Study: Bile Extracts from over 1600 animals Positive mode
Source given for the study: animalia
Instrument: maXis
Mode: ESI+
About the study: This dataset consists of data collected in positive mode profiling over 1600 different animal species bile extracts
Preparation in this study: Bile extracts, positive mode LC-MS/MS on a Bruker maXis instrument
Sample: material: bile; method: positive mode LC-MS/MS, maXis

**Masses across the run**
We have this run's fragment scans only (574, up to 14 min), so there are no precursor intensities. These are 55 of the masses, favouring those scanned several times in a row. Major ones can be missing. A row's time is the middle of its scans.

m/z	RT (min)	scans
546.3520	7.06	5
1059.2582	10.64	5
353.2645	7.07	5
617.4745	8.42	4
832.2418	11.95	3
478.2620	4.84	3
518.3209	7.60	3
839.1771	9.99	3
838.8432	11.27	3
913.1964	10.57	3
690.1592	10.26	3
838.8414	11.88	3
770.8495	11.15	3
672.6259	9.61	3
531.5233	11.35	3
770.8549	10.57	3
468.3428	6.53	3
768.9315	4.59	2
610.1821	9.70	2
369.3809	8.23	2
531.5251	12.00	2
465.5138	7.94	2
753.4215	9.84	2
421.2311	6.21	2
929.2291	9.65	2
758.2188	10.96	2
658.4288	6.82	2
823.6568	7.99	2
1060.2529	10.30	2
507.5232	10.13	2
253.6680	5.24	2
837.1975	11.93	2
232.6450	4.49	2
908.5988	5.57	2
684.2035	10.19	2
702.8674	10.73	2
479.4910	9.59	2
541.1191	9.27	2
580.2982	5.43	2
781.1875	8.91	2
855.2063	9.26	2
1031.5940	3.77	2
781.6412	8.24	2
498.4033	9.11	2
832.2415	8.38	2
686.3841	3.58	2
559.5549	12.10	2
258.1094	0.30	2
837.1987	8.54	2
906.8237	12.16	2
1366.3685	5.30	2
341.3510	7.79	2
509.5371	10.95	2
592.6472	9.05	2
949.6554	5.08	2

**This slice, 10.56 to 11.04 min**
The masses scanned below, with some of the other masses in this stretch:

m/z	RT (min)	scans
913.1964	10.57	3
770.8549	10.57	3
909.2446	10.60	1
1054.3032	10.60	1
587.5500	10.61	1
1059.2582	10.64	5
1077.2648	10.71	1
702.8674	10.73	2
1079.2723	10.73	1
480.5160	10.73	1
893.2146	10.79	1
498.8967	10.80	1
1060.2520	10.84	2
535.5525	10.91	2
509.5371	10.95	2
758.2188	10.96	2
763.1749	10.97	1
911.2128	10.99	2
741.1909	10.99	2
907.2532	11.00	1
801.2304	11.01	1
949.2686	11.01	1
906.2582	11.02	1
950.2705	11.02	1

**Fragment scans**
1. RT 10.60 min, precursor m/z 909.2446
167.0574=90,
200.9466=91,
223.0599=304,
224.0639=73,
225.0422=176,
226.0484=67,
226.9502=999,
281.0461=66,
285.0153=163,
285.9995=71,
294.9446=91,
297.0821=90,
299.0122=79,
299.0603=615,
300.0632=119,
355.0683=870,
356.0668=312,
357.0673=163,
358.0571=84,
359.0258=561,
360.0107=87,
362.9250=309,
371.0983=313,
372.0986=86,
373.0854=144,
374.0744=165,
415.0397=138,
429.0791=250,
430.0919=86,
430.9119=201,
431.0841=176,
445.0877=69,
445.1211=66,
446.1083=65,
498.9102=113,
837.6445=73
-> Reads as siloxane background ion.

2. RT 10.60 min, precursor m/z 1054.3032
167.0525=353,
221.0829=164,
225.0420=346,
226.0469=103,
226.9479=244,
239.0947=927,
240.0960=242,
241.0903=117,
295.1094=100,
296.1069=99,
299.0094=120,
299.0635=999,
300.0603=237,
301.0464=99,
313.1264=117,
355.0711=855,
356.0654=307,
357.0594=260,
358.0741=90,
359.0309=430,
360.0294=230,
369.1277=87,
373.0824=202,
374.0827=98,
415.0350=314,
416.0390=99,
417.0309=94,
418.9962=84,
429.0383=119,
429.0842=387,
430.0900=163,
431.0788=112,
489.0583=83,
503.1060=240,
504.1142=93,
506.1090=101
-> Reads as siloxane background ion.

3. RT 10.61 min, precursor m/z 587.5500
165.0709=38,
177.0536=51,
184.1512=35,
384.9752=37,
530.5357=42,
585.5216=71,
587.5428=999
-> Reads as inorganic or metal-containing ion. This scan alone may not settle the call.

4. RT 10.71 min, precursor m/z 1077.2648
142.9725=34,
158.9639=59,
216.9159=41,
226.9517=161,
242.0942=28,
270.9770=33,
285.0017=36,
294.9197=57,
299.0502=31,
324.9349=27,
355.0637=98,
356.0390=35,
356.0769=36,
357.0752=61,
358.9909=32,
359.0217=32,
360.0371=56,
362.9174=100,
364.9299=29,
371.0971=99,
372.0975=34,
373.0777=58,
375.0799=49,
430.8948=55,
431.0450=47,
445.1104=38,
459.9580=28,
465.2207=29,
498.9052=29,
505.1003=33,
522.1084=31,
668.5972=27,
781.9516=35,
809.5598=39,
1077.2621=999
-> Reads as siloxane background ion. This scan alone may not settle the call.

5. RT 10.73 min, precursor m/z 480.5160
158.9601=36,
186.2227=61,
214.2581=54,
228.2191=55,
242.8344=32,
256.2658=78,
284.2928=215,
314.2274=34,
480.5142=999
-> Best ion formula, uncertain: C32H66NO+.

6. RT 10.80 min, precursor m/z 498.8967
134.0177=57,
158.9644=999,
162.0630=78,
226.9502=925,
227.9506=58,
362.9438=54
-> Reads as inorganic or metal-containing ion.

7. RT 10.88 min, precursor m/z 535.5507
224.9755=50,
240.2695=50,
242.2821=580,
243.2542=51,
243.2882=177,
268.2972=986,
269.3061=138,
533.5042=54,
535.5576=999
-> C35H71N2O+; most likely C35H70N2O as [M+H]+. No structure assigned.
Peak assignments: m/z 240.2695 C16H34N+; m/z 242.2821 C16H36N+; m/z 268.2972 C18H38N+; m/z 535.5576 C35H71N2O+ precursor
Ranked candidates for C35H70N2O [M+H]+: CCCCCCCCC=CCCCCCCCCNC(=O)NCCCCCCCCCCCCCCCC (in silico) (0.20); not listed (0.80)

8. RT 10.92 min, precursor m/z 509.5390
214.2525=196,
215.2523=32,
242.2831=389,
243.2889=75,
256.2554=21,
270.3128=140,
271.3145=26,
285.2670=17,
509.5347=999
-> C33H69N2O+; most likely C33H68N2O as [M+H]+. No structure assigned.
Peak assignments: m/z 214.2525 C14H32N+; m/z 242.2831 C16H36N+; m/z 270.3128 C18H40N+; m/z 509.5347 C33H69N2O+ precursor
Ranked candidates for C33H68N2O [M+H]+: 1-octadecyl-3-tetradecylurea, CCCCCCCCCCCCCCCCCCNC(=O)NCCCCCCCCCCCCCC (0.46); 1,3-dihexadecylurea, CCCCCCCCCCCCCCCCNC(=O)NCCCCCCCCCCCCCCCC (0.22); not listed (0.32)

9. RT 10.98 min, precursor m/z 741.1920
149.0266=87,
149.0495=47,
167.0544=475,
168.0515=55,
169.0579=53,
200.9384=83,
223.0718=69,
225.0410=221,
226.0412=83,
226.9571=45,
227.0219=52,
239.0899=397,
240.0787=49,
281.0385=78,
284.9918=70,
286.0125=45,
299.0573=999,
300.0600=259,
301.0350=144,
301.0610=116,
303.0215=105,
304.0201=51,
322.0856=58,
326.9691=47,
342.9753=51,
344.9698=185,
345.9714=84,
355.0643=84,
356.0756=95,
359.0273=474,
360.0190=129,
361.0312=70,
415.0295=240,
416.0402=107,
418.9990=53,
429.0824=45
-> Reads as siloxane background ion.

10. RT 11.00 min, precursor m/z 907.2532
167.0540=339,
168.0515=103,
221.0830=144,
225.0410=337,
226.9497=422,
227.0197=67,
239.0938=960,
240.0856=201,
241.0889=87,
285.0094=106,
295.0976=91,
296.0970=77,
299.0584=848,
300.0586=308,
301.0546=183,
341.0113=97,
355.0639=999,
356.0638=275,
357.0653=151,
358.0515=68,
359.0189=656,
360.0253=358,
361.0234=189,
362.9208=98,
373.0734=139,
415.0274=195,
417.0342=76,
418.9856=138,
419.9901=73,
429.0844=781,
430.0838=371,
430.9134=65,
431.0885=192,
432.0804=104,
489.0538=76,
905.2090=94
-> Reads as siloxane background ion.

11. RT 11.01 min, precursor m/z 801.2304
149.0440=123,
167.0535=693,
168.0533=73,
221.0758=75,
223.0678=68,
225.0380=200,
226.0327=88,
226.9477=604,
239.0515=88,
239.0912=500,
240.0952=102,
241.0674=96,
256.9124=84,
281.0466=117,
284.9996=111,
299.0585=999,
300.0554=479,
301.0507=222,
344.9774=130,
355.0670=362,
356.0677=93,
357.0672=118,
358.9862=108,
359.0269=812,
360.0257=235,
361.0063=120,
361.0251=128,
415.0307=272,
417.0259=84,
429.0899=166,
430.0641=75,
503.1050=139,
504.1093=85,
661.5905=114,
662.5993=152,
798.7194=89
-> Reads as siloxane background ion.

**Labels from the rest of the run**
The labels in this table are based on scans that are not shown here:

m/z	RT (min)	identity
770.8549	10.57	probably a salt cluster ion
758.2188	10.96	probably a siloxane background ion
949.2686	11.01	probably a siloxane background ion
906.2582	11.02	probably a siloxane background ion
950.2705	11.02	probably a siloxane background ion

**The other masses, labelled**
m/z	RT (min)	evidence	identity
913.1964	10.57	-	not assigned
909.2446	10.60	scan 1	probably a siloxane background ion
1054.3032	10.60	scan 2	probably a siloxane background ion
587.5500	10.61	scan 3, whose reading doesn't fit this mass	not assigned
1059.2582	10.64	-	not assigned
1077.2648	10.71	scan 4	probably a siloxane background ion
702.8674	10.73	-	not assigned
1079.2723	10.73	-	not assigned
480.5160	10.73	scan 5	tentatively C32H66NO+
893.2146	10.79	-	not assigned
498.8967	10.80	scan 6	probably an inorganic or metal-containing ion
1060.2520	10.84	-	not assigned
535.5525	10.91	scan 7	probably C35H70N2O [M+H]+
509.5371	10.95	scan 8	probably C33H68N2O [M+H]+
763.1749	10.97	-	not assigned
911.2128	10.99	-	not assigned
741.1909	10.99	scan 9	probably a siloxane background ion
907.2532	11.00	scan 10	probably a siloxane background ion
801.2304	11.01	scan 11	probably a siloxane background ion